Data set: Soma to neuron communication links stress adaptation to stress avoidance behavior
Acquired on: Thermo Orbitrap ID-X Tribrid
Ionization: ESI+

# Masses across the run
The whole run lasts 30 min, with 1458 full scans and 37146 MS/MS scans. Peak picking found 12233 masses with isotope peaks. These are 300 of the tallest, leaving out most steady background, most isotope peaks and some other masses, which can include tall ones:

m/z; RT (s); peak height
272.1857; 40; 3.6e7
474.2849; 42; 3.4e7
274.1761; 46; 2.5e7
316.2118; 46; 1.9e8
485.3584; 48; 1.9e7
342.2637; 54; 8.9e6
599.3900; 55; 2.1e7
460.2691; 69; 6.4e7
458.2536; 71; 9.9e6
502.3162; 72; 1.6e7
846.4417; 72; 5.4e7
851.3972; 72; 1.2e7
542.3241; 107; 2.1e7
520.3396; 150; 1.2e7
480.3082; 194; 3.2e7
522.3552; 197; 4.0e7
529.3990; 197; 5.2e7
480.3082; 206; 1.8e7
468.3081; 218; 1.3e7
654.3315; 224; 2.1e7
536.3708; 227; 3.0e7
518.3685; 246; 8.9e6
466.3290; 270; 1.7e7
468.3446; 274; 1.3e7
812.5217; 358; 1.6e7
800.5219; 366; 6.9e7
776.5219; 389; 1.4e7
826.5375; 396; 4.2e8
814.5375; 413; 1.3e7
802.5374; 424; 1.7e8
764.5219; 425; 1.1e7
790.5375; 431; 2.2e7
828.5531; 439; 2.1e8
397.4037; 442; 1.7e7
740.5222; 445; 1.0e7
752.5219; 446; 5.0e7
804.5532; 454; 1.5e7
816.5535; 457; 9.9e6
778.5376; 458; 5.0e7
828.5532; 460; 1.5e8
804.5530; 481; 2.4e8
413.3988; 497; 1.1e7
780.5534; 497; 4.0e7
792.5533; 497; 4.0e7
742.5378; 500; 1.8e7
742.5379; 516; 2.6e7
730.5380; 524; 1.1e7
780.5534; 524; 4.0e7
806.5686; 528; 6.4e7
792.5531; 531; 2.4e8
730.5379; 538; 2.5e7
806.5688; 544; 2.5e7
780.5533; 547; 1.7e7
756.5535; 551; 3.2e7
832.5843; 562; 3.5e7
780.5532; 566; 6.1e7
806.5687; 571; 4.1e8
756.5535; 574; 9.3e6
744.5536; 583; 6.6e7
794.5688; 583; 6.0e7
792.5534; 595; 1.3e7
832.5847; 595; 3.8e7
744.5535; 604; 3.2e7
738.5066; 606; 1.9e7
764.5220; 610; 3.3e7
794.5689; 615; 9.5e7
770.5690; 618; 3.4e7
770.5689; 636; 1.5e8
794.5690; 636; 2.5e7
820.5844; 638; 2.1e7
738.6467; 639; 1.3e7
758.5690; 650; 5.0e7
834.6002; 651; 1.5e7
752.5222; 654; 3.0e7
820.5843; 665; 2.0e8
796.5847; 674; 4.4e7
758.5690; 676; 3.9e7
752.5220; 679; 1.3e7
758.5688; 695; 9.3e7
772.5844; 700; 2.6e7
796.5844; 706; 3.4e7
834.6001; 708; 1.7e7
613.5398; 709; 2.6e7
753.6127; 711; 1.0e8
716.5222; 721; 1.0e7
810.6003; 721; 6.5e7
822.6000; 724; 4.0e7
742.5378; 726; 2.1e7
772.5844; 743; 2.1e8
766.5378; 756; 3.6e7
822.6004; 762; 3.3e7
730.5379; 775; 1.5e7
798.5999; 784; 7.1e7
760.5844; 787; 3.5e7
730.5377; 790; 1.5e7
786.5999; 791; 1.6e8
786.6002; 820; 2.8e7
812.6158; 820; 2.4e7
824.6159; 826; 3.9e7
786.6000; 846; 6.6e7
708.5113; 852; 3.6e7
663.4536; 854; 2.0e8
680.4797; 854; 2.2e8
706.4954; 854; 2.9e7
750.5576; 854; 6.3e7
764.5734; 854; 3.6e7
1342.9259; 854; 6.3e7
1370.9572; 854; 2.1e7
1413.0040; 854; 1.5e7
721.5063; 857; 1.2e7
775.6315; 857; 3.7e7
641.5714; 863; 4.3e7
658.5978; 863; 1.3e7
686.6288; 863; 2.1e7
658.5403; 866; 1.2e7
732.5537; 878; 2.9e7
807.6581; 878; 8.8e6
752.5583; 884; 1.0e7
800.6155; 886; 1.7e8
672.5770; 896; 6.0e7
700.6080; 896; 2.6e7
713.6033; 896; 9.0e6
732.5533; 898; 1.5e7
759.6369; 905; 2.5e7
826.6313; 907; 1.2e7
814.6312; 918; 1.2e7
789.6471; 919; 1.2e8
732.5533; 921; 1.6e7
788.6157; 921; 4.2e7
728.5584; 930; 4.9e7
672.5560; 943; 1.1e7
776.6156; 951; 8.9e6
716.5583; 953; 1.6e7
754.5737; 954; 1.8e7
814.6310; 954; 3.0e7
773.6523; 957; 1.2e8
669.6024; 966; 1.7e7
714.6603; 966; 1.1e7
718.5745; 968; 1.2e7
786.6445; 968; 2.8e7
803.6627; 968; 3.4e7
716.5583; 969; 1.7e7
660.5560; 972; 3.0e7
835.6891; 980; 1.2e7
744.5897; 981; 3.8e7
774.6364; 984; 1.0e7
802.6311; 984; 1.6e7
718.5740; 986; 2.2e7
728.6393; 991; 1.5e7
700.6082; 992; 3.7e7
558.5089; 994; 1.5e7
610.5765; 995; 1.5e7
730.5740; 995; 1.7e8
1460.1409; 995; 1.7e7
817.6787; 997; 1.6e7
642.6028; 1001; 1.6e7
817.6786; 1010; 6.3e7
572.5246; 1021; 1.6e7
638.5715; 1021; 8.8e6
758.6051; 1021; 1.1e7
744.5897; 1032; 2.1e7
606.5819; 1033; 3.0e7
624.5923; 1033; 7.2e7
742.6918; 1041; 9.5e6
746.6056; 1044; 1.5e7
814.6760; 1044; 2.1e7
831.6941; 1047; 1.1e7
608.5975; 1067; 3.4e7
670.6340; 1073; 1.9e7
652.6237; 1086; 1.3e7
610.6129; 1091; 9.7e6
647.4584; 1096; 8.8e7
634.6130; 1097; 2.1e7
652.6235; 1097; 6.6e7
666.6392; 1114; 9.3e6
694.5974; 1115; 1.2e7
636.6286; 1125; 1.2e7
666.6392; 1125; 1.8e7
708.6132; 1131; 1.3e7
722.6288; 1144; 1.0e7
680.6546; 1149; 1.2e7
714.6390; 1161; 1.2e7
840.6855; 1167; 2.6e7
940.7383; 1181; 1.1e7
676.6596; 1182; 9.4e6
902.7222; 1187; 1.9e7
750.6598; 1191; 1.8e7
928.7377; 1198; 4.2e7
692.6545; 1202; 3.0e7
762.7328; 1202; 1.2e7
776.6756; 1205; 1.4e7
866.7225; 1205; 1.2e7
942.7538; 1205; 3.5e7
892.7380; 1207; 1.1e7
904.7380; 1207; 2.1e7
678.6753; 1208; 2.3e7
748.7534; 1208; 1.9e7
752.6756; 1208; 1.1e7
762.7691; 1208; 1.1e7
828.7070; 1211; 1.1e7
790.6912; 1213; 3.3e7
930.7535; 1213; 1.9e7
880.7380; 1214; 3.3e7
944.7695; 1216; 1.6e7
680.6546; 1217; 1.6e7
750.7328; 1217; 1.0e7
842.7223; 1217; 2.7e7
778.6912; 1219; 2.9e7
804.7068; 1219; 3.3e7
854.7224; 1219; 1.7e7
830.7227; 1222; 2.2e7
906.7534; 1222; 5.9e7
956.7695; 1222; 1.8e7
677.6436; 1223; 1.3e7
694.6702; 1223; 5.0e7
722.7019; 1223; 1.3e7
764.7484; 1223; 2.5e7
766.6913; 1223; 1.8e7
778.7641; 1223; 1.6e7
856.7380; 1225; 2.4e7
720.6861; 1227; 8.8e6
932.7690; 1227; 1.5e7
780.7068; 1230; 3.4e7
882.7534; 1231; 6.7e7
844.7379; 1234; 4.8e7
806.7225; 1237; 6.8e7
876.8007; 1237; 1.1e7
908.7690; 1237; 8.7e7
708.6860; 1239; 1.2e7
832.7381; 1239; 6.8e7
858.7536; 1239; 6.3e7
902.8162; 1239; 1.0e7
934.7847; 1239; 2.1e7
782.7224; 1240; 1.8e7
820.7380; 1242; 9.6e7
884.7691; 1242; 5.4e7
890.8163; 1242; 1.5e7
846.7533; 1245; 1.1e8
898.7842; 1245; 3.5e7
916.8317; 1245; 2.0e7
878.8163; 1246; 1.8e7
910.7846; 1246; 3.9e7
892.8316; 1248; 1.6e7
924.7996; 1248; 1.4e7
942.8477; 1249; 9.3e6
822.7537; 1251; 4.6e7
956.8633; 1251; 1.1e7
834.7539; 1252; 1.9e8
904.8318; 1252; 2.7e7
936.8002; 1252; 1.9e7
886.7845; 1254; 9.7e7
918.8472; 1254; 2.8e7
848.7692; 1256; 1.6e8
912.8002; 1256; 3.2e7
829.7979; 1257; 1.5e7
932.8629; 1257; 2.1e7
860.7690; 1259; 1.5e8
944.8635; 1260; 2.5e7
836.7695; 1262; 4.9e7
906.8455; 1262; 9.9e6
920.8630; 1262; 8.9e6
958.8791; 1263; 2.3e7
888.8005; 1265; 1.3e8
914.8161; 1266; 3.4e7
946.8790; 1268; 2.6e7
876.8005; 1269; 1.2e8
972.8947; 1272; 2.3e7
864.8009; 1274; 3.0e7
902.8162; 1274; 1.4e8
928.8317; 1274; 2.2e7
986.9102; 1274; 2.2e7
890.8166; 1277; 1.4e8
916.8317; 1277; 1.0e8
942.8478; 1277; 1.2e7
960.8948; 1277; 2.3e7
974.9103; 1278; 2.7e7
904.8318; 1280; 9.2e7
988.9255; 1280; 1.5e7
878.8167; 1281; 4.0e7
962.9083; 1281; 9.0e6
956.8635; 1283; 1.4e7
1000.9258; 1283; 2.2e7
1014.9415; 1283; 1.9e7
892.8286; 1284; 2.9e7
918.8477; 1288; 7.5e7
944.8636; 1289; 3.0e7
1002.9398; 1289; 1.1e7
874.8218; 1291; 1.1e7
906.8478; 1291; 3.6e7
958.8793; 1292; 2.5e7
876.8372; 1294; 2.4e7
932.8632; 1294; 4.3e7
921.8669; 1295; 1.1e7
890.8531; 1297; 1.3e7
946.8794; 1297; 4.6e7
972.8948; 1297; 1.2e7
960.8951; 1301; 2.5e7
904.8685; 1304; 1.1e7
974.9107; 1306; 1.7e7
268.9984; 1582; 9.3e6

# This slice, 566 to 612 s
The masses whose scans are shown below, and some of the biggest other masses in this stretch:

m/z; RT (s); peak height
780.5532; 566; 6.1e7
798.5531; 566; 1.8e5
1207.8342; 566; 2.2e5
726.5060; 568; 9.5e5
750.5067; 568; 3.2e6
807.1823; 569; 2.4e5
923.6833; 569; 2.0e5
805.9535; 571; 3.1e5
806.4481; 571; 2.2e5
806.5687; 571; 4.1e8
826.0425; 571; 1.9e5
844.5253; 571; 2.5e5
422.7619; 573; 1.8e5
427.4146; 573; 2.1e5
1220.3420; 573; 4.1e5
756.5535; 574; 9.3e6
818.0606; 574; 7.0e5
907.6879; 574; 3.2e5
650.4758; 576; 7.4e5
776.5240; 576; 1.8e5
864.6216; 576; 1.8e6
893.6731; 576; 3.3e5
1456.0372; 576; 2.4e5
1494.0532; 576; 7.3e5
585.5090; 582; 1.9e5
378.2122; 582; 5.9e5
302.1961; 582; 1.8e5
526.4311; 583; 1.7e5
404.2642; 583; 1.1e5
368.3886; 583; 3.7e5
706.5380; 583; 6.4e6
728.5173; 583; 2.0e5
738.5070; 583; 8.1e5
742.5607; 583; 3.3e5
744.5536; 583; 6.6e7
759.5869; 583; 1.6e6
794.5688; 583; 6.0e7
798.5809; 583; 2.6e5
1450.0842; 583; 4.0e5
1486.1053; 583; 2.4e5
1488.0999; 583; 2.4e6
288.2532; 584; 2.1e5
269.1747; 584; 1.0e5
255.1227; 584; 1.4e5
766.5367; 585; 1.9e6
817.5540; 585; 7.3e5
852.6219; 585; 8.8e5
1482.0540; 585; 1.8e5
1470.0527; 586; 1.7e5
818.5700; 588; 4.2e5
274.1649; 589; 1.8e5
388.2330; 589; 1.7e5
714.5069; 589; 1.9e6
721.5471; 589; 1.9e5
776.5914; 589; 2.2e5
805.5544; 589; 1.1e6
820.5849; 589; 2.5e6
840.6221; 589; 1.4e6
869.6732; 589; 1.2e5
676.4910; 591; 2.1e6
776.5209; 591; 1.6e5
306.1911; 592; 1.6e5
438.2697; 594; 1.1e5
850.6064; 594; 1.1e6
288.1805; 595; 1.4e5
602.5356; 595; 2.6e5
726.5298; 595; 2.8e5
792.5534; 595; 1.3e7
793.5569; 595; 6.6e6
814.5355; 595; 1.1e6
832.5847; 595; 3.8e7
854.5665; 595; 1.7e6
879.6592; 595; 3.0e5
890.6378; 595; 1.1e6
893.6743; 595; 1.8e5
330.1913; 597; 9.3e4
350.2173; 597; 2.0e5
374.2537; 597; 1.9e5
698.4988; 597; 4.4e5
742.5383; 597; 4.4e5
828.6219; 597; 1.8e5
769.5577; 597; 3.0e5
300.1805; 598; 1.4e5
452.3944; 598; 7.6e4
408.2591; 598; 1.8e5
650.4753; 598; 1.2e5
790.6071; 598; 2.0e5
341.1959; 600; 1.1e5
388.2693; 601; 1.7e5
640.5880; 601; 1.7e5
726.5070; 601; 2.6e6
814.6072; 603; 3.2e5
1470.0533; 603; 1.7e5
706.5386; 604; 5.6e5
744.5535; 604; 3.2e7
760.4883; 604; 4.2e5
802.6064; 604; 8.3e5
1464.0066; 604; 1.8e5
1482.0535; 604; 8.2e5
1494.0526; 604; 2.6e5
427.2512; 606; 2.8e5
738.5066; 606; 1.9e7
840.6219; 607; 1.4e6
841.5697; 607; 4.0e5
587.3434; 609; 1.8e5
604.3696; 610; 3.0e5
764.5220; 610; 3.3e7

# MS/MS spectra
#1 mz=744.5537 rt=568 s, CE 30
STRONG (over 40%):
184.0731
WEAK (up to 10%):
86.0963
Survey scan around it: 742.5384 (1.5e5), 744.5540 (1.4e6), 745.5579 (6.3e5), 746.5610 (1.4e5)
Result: Ion C41H79NO8P+, likely [M+H]+ of C41H78NO8P; structure open. Estimated probability 1.00. Class: Glycerophospholipids.
Annotated peaks:
- 184.0731 C5H15NO4P+

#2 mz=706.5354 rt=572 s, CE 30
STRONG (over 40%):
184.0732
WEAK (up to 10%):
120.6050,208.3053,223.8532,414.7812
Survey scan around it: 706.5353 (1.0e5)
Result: A weak lead: PC 30:0, C38H76NO8P, [M+H]+. This scan alone may not settle the call. Estimated probability 0.62.
Annotated peaks:
- 184.0732 C5H15NO4P+

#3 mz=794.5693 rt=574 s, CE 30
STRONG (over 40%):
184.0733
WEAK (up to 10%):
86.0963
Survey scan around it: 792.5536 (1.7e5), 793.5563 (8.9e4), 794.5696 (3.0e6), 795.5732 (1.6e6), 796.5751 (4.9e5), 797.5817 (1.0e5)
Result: Ion C45H81NO8P+, likely [M+H]+ of C45H80NO8P; structure open. Estimated probability 1.00. Class: Glycerophospholipids.
Annotated peaks:
- 184.0733 C5H15NO4P+

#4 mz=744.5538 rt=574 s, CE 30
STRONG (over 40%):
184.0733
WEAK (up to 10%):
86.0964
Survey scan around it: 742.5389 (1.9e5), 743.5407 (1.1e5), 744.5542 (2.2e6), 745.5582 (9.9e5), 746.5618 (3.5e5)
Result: Ion C41H79NO8P+, likely [M+H]+ of C41H78NO8P; structure open. Estimated probability 1.00. Class: Glycerophospholipids.
Annotated peaks:
- 184.0733 C5H15NO4P+

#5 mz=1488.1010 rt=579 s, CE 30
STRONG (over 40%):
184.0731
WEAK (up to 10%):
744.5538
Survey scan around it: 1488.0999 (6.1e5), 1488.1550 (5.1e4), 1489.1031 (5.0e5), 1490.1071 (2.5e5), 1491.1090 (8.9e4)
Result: Comes out with scan 1, and the two masses fit one molecule, C41H78NO8P, as [M+H]+ there and [2M+H]+ here. So this ion is probably C82H157N2O16P2+.
Annotated peaks:
- 184.0731 C5H15NO4P+

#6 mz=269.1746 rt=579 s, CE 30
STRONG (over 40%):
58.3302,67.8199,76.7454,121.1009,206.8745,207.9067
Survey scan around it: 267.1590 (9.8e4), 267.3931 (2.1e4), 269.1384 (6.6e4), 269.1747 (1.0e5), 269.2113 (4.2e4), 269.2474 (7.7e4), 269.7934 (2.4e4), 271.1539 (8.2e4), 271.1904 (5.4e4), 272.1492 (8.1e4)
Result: Best ion formula, uncertain: C15H25O4+. This scan alone may not settle the call. Much of the strong signal is not assigned to this ion. The spectrum may be mixed.

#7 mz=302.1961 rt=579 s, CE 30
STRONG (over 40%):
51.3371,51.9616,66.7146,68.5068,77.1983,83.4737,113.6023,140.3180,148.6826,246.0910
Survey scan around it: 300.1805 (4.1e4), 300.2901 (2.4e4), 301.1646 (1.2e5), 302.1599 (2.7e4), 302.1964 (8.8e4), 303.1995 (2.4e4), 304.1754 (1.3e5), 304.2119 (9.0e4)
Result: Best ion formula, uncertain: C15H28NO5+. This scan alone may not settle the call. Much of the strong signal is not assigned to this ion.

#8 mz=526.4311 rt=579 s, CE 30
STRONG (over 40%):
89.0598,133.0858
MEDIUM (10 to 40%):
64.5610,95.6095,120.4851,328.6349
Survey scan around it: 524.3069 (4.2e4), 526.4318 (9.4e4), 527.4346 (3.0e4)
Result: Ion C27H60NO8+, likely [M+NH4]+ of C27H56O8; structure open. Estimated probability 0.86. Class: Organooxygen compounds. This scan alone may not settle the call.
Ranked candidates for C27H56O8 [M+NH4]+:
- CCCCCCCCCCCCCOCCOCCOCCOCCOCCOCCOCCO, p=0.22
- CC(C)CCCCCCCCCCOCCOCCOCCOCCOCCOCCOCCO, p=0.06
- CCCCCCCCCCCC(C)OCCOCCOCCOCCOCCOCCOCCO (in silico), p=0.03
- not listed, p=0.69

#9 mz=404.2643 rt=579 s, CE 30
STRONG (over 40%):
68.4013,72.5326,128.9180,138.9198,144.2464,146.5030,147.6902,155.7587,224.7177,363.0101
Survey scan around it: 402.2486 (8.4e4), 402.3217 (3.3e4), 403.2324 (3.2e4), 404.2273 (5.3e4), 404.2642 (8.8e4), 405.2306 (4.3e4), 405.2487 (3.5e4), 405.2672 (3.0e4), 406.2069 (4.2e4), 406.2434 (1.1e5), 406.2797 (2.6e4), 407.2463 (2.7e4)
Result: Best ion formula, uncertain: C20H38NO7+. This scan alone may not settle the call. Much of the strong signal is not assigned to this ion.

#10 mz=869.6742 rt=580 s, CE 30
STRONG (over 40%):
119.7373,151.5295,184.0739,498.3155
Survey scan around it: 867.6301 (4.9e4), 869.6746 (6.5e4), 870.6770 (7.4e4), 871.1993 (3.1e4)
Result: Best ion formula, uncertain: C49H94N2O8P+. This scan alone may not settle the call.

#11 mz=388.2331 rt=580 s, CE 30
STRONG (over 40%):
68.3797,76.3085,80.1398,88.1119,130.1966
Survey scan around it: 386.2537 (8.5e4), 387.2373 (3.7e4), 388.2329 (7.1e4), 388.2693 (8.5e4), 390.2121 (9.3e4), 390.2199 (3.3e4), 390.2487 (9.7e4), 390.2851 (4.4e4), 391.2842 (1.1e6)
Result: Best ion formula, uncertain: C19H34NO7+. Another ion of the same compound would help confirm this. Much of the strong signal is not assigned to this ion. The spectrum may be mixed.

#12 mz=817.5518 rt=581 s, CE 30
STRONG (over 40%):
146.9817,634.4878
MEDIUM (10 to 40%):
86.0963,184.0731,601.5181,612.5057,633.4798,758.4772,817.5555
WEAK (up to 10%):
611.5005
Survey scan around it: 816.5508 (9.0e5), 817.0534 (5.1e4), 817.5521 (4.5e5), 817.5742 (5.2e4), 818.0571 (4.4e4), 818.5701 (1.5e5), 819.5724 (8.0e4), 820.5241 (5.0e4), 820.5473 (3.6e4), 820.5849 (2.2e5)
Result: Mass differences fit C3H9N to 758.4772. By mass alone: 86.0963 C5H12N+.

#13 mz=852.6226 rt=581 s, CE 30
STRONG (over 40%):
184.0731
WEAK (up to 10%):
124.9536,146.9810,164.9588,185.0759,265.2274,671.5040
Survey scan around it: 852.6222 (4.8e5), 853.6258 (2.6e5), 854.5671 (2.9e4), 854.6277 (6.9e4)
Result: Best ion formula, uncertain: C47H87N3O8P+. Another ion of the same compound would help confirm this. Estimated probability 0.72.
Annotated peaks:
- 164.9588 C3H2O6P+
- 184.0731 C5H15NO4P+
- 265.2274 C16H29N2O+
- 671.5040 C45H67O4+

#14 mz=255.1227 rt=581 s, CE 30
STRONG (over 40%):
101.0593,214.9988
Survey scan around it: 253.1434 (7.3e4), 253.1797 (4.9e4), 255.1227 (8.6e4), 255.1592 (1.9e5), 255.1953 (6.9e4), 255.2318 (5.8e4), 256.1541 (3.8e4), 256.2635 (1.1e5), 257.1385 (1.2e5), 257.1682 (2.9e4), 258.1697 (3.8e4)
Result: Best ion formula, uncertain: C13H19O5+. Another ion of the same compound would help confirm this. Estimated probability 0.73. The spectrum may be mixed.
Annotated peaks:
- 101.0593 C5H9O2+

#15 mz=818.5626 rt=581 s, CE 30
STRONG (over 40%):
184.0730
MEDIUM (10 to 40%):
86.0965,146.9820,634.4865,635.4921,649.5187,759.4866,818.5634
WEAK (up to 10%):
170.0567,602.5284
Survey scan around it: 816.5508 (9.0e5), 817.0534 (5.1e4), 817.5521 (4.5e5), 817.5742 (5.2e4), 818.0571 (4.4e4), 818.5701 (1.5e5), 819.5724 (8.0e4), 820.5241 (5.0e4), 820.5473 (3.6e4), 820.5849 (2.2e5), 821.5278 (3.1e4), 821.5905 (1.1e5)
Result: Mass differences fit C3H9N to 759.4866. By mass alone: 86.0965 C5H12N+.

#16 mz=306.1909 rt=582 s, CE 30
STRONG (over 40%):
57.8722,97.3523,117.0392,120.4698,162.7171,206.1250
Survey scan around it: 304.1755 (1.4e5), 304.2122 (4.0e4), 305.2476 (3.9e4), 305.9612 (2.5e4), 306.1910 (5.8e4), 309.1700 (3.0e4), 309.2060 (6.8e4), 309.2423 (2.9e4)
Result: Ion formula C14H28NO6+; adduct and structure open. Another ion of the same compound would help confirm this. Much of the strong signal is not assigned to this ion.

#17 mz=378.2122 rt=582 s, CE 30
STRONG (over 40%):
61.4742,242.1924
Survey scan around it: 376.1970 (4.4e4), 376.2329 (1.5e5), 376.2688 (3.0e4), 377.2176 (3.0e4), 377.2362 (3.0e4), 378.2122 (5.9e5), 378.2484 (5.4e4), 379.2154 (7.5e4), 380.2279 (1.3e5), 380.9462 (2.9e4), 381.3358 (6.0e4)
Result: Ion formula C17H32NO8+; adduct and structure open. This scan alone may not settle the call. Much of the strong signal is not assigned to this ion.

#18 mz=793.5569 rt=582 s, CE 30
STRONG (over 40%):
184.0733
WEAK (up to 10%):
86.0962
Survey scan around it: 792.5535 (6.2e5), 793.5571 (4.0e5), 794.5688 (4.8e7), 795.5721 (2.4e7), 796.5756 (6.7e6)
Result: [M+H]+ of C45H78NO8P; a weak lead is PE-NMe2(20:5(5Z,8Z,11Z,14Z,17Z)/18:1(11Z)), CCC=CCC=CCC=CCC=CCC=CCCCC(=O)OCC(COP(=O)(O)OCCN(C)C)OC(=O)CCCCCCCCCC=CCCCCCC or something close to it. Estimated probability 0.52. Class: Glycerophospholipids. The selected precursor is its M+1 isotope peak.

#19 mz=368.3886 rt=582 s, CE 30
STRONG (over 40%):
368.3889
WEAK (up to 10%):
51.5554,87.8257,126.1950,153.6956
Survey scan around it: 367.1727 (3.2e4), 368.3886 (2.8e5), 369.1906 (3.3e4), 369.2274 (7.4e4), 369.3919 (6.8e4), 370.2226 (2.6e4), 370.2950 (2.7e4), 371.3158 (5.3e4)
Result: Ion formula C24H50NO+; adduct and structure open. This scan alone may not settle the call.

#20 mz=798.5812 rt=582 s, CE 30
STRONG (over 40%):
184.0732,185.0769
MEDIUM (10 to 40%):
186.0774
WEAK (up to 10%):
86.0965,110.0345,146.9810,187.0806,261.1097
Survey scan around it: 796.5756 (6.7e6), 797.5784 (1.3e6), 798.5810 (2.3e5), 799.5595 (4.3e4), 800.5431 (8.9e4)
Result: A weak lead: PC 36:5, C44H78NO8P, [M+NH4]+. The selected precursor is its M+1 isotope peak. Estimated probability 0.69.

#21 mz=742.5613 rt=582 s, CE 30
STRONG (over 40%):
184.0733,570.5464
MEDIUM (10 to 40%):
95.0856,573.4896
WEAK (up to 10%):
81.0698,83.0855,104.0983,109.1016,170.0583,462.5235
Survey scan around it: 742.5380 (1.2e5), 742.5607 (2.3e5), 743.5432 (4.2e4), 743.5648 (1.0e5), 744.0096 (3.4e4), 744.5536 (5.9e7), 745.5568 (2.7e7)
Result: By mass alone: 95.0856 C7H11+, 83.0855 C6H11+, 81.0698 C6H9+.

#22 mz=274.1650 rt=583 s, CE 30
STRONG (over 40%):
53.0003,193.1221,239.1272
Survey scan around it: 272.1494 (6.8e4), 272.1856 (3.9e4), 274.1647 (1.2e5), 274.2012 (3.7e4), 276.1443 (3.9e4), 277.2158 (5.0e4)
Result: Best ion formula, uncertain: C13H24NO5+. This scan alone may not settle the call. Estimated probability 0.89.
Annotated peaks:
- 193.1221 C12H17O2+
- 239.1272 C13H19O4+ (H2O + NH3 lost)

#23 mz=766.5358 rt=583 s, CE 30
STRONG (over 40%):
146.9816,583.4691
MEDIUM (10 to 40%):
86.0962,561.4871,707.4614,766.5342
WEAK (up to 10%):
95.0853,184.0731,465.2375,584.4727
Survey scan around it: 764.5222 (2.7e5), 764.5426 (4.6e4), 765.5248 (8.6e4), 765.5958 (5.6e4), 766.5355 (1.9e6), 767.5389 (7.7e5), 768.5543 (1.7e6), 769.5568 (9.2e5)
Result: Ion C41H78NNaO8P+, likely [M+Na]+ of C41H78NO8P; structure open. Estimated probability 0.97. Class: Glycerophospholipids.
Annotated peaks:
- 86.0962 C5H12N+
- 95.0853 C7H11+
- 146.9816 C2H5NaO4P+
- 465.2375 C23H39NaO6P+
- 561.4871 C36H65O4+
- 707.4614 C38H69NaO8P+ (C3H9N lost)
- 766.5342 C41H78NNaO8P+ precursor

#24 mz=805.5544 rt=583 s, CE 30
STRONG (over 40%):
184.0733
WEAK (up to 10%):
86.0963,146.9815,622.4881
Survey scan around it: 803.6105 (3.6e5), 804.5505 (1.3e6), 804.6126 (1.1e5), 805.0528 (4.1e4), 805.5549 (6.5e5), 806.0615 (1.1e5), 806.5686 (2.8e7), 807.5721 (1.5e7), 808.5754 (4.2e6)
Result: A weak lead: PC 38:7, C46H78NO8P, [M+H]+. The selected precursor is its M+1 isotope peak. Estimated probability 0.65.

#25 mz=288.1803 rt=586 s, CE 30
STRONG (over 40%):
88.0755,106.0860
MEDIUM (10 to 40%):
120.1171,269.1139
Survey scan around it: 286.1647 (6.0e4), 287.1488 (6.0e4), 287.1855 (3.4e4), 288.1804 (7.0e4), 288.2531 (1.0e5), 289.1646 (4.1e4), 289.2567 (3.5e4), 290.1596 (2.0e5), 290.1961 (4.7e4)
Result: Ion formula C14H26NO5+; adduct and structure open. Estimated probability 0.91.
Annotated peaks:
- 88.0755 C4H10NO+
- 106.0860 C4H12NO2+

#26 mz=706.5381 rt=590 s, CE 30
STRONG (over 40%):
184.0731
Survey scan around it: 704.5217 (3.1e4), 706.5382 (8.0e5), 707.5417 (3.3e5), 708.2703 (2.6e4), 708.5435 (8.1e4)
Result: Ion C38H77NO8P+, likely [M+H]+ of C38H76NO8P; structure open. Estimated probability 0.97. Class: Glycerophospholipids.
Annotated peaks:
- 184.0731 C5H15NO4P+

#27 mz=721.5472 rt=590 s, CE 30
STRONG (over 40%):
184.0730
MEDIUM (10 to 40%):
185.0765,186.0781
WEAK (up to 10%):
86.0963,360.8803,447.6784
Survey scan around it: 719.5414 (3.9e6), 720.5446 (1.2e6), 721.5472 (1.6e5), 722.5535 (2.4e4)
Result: Best ion formula, uncertain: C38H78N2O8P+. Another ion of the same compound would help confirm this. Estimated probability 0.81.
Annotated peaks:
- 184.0730 C5H15NO4P+

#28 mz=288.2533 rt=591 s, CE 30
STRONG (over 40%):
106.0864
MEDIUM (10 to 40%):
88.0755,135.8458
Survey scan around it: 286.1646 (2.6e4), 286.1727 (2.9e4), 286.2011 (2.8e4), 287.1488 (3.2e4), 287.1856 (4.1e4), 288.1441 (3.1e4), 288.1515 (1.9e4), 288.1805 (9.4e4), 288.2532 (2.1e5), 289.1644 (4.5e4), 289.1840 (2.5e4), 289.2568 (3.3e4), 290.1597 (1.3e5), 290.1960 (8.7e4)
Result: Ion formula C16H34NO3+; adduct and structure open. Estimated probability 1.00.
Ranked candidates for C16H33NO3 [M+H]+:
- Lauryl diethanolamide, CCCCCCCCCCCC(=O)N(CCO)CCO, p=0.32
- not listed, p=0.68
Annotated peaks:
- 88.0755 C4H10NO+
- 106.0864 C4H12NO2+

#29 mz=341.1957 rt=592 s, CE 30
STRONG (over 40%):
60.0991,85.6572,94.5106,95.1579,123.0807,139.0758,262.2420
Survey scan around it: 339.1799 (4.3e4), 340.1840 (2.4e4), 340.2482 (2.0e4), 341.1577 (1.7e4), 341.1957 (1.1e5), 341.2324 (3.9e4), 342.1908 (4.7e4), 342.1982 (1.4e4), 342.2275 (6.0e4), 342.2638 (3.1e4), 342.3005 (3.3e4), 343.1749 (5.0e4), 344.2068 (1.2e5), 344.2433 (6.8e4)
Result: Best ion formula, uncertain: C18H29O6+. Much of the strong signal is not assigned to this ion.

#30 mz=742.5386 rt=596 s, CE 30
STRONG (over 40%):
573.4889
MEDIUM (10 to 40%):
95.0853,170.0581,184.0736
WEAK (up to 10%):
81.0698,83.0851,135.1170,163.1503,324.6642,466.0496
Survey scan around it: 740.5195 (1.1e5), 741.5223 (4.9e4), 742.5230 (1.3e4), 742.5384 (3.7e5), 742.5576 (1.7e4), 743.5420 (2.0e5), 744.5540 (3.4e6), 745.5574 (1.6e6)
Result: Ion C41H77NO8P+, likely [M+H]+ of C41H76NO8P; structure open. Estimated probability 0.95. Class: Glycerophospholipids.
Annotated peaks:
- 81.0698 C6H9+
- 83.0851 C6H11+
- 95.0853 C7H11+
- 135.1170 C10H15+
- 170.0581 C4H13NO4P+
- 184.0736 C5H15NO4P+
- 573.4889 C40H63NO+•

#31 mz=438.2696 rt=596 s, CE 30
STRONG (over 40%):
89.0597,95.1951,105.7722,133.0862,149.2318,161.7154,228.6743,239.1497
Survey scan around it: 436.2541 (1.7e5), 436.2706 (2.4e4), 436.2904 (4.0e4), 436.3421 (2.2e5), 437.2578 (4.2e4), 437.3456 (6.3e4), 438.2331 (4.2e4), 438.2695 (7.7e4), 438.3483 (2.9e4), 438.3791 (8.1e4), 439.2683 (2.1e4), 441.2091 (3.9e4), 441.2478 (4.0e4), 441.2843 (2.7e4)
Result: Best ion formula, uncertain: C20H40NO9+. The call may need more than this one scan. The spectrum may be mixed.

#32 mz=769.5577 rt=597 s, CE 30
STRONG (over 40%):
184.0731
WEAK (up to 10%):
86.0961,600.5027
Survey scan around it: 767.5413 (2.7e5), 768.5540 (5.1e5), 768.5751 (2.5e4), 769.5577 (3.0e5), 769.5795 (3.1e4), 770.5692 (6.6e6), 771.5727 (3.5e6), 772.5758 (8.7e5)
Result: [M+H]+ of C43H78NO8P; a weak lead is CCCCCC=CCC=CCC=CCCCCC(=O)OC(COC(=O)CCCCCCCCCC=CCCCCCC)COP(=O)(O)OCCN(C)C or something close to it. Estimated probability 0.52. Class: Glycerophospholipids. The selected precursor is its M+1 isotope peak.

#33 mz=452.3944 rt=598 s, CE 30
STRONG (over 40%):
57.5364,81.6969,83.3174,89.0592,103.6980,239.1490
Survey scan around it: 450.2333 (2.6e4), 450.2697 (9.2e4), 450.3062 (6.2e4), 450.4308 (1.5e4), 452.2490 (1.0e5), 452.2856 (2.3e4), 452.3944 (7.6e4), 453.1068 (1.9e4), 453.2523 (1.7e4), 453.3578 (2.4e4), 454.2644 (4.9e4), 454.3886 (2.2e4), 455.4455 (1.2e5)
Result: Ion formula C24H54NO6+; adduct and structure open. This scan alone may not settle the call. Much of the strong signal is not assigned to this ion. The spectrum may be mixed.

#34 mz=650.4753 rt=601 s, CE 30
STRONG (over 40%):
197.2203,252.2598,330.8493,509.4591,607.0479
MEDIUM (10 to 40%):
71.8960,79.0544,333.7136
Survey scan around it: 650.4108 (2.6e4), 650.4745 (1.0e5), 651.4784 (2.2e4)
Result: Best ion formula, uncertain: C34H69NO8P+. Much of the strong signal is not assigned to this ion.

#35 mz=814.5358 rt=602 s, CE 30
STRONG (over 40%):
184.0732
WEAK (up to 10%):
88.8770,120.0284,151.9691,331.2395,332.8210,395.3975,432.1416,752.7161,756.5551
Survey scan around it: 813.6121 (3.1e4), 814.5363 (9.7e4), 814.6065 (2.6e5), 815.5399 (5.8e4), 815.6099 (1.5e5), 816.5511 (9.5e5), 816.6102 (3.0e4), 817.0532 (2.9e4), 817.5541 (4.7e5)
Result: Ion formula C45H78NNaO8P+; adduct and structure open. Estimated probability 0.97. Class: Glycerophospholipids. Another ion of the same compound would help confirm this.
Annotated peaks:
- 120.0284 C3H6NO4+

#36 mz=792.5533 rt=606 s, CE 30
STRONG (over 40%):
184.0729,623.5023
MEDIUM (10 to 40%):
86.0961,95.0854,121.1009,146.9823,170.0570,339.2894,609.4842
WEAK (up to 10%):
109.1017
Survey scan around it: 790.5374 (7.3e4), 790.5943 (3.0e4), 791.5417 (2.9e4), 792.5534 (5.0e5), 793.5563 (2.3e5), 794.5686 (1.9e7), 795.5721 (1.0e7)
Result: Ion C45H79NO8P+, likely [M+H]+ of C45H78NO8P; structure open. Estimated probability 0.96. Class: Glycerophospholipids.
Ranked candidates for C45H78NO8P [M+H]+:
- PE-NMe2(18:2(9Z,12Z)/20:4(5Z,8Z,11Z,14Z)), CCCCCC=CCC=CCC=CCC=CCCCC(=O)OC(COC(=O)CCCCCCCC=CCC=CCCCCC)COP(=O)(O)OCCN(C)C, p=0.25
- PE-NMe2(20:4(5Z,8Z,11Z,14Z)/18:2(9Z,12Z)), CCCCCC=CCC=CCC=CCC=CCCCC(=O)OCC(COP(=O)(O)OCCN(C)C)OC(=O)CCCCCCCC=CCC=CCCCCC, p=0.23
- not listed, p=0.52
Annotated peaks:
- 86.0961 C5H12N+
- 95.0854 C7H11+
- 109.1017 C8H13+
- 121.1009 C9H13+
- 170.0570 C4H13NO4P+
- 184.0729 C5H15NO4P+
- 339.2894 C21H39O3+
- 609.4842 C33H70O7P+
- 623.5023 C41H67O4+

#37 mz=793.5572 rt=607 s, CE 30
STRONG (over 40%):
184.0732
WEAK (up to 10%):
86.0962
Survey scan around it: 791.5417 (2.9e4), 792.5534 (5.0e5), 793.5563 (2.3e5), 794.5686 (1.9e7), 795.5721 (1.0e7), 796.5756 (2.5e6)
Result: [M+H]+ of C45H78NO8P; a weak lead is PE-NMe2(20:5(5Z,8Z,11Z,14Z,17Z)/18:1(11Z)), CCC=CCC=CCC=CCC=CCC=CCCCC(=O)OCC(COP(=O)(O)OCCN(C)C)OC(=O)CCCCCCCCCC=CCCCCCC or something close to it. Estimated probability 0.52. Class: Glycerophospholipids. The selected precursor is its M+1 isotope peak.

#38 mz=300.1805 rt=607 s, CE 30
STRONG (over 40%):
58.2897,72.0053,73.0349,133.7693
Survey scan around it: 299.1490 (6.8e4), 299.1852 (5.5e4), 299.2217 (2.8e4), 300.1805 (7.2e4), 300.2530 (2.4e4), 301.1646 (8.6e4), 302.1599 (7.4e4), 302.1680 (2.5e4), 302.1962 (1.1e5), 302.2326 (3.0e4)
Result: Best ion formula, uncertain: C15H26NO5+. This scan alone may not settle the call. Much of the strong signal is not assigned to this ion.

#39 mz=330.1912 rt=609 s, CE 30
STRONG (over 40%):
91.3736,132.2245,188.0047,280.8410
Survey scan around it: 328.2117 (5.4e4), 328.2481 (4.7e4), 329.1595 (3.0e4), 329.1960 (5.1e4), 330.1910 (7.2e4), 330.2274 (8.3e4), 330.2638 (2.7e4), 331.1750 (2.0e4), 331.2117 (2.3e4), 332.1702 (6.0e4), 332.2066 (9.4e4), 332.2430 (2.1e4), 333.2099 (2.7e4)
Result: Best ion formula, uncertain: C16H28NO6+. This scan alone may not settle the call. Much of the strong signal is not assigned to this ion. The spectrum may be mixed.

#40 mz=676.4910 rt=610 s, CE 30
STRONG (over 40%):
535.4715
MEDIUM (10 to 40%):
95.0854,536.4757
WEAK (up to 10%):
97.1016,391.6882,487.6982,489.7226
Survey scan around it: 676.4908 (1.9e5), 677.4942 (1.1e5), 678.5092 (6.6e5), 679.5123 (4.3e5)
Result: Lipid: PE 31:1 (C36H70NO8P, [M+H]+). Only the total of carbons and double bonds is known.
Annotated peaks:
- 95.0854 C7H11+
- 97.1016 C7H13+
- 535.4715 C34H63O4+

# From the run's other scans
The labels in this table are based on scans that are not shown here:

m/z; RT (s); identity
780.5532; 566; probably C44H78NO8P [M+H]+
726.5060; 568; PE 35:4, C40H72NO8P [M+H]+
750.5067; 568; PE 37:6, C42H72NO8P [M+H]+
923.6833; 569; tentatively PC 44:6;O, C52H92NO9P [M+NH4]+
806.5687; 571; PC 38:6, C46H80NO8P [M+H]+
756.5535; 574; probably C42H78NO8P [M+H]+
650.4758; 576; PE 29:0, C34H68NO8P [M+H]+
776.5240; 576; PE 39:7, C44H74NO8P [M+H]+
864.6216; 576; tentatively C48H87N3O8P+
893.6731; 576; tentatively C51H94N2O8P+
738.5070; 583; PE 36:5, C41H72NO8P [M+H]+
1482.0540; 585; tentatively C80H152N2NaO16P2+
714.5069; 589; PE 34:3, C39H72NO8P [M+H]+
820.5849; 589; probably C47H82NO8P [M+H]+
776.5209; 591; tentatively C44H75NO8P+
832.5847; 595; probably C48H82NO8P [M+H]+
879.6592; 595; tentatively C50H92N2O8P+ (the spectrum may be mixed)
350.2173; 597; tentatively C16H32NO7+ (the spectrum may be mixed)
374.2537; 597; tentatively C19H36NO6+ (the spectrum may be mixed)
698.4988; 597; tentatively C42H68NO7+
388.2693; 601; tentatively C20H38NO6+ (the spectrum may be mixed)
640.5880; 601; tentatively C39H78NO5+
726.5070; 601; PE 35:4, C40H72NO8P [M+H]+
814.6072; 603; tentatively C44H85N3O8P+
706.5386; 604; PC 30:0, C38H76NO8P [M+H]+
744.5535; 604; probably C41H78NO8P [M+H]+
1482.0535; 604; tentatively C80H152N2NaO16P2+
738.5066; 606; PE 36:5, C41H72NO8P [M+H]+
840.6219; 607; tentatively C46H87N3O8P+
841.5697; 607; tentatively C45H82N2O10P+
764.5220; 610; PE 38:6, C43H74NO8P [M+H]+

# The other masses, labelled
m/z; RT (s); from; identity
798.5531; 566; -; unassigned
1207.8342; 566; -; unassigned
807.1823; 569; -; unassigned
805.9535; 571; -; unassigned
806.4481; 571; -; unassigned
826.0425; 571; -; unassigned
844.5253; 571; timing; probably [M+K]+ of the molecule that gives 806.5687 (PC 38:6)
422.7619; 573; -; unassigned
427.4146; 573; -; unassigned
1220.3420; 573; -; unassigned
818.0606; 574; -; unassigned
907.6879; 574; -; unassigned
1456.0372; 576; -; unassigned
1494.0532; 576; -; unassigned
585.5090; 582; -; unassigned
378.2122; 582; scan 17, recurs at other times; probably C17H32NO8+ (the spectrum may be mixed) (perhaps background, or a peak's tail)
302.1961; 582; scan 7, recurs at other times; tentatively C15H28NO5+ (the spectrum may be mixed) (perhaps background, or a peak's tail)
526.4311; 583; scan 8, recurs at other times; probably C27H56O8 [M+NH4]+ (perhaps background, or a peak's tail)
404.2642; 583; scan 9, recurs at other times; tentatively C20H38NO7+ (the spectrum may be mixed) (perhaps background, or a peak's tail)
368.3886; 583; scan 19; probably C24H50NO+
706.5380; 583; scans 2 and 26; tentatively PC 30:0, C38H76NO8P [M+H]+
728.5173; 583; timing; probably [M+Na]+ of the molecule that gives 706.5380 (tentatively PC 30:0)
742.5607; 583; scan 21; unassigned
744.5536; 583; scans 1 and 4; probably C41H78NO8P [M+H]+
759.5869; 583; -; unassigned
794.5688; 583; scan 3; probably C45H80NO8P [M+H]+
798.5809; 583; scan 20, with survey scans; probably an isotope peak of 794.5688
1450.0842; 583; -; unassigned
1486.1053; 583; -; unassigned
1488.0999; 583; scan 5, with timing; probably [2M+H]+ of the molecule that gives 744.5536 (C41H78NO8P)
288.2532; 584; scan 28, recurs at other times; C16H34NO3+ (perhaps background, or a peak's tail)
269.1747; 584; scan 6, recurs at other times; tentatively C15H25O4+ (the spectrum may be mixed) (perhaps background, or a peak's tail)
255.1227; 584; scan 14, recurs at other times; tentatively C13H19O5+ (the spectrum may be mixed) (perhaps background, or a peak's tail)
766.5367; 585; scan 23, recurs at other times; probably C41H78NO8P [M+Na]+ (perhaps background, or a peak's tail)
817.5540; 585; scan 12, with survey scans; probably an isotope peak of 816.5509
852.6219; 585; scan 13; tentatively C47H87N3O8P+
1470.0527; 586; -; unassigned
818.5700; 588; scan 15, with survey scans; probably an isotope peak of 816.5509
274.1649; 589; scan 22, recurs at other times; tentatively C13H24NO5+ (perhaps background, or a peak's tail)
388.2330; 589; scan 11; tentatively C19H34NO7+ (the spectrum may be mixed)
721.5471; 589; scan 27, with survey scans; probably an isotope peak of 718.5380, and not the ion that its scan alone suggests
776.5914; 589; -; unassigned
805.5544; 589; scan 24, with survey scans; probably an isotope peak of 804.5510
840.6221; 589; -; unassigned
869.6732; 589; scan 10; tentatively C49H94N2O8P+
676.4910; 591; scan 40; PE 31:1, C36H70NO8P [M+H]+
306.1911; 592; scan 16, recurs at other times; probably C14H28NO6+ (the spectrum may be mixed) (perhaps background, or a peak's tail)
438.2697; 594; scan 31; tentatively C20H40NO9+ (the spectrum may be mixed)
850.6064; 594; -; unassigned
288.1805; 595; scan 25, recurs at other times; C14H26NO5+ (perhaps background, or a peak's tail)
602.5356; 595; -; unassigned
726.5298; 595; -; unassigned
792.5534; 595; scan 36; probably C45H78NO8P [M+H]+
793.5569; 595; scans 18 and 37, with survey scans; probably an isotope peak of 792.5534
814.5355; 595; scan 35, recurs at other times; probably C45H78NNaO8P+ (perhaps background, or a peak's tail)
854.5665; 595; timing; probably [M+Na]+ of the molecule that gives 832.5847 (C48H82NO8P)
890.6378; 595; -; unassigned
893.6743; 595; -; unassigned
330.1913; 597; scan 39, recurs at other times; tentatively C16H28NO6+ (the spectrum may be mixed) (perhaps background, or a peak's tail)
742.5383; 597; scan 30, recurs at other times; probably C41H76NO8P [M+H]+ (perhaps background, or a peak's tail)
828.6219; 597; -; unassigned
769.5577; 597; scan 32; perhaps an isotope peak of C43H79NO8P+
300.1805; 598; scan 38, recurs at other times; tentatively C15H26NO5+ (the spectrum may be mixed) (perhaps background, or a peak's tail)
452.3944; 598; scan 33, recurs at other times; probably C24H54NO6+ (the spectrum may be mixed) (perhaps background, or a peak's tail)
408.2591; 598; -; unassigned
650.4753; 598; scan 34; tentatively C34H69NO8P+ (the spectrum may be mixed)
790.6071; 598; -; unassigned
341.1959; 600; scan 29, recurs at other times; tentatively C18H29O6+ (the spectrum may be mixed) (perhaps background, or a peak's tail)
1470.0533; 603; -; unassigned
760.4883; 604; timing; probably [M+Na]+ of the molecule that gives 738.5066 (PE 36:5)
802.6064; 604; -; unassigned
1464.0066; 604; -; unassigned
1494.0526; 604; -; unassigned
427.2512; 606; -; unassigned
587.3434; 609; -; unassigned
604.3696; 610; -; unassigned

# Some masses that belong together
- At 571 s, 2 masses probably come from one molecule, PC 38:6 (C46H80NO8P): 806.5687 [M+H]+ and 844.5253 [M+K]+.
- At 583 s, 2 masses probably come from one molecule, tentatively PC 30:0 (C38H76NO8P): 706.5380 [M+H]+ and 728.5173 [M+Na]+.
- At 583 s, 2 masses probably come from one molecule, C41H78NO8P: 744.5536 [M+H]+ and 1488.0999 [2M+H]+.
- At 595 s, 2 masses probably come from one molecule, C48H82NO8P: 832.5847 [M+H]+ and 854.5665 [M+Na]+.
- At 606 s, 2 masses probably come from one molecule, PE 36:5 (C41H72NO8P): 738.5066 [M+H]+ and 760.4883 [M+Na]+.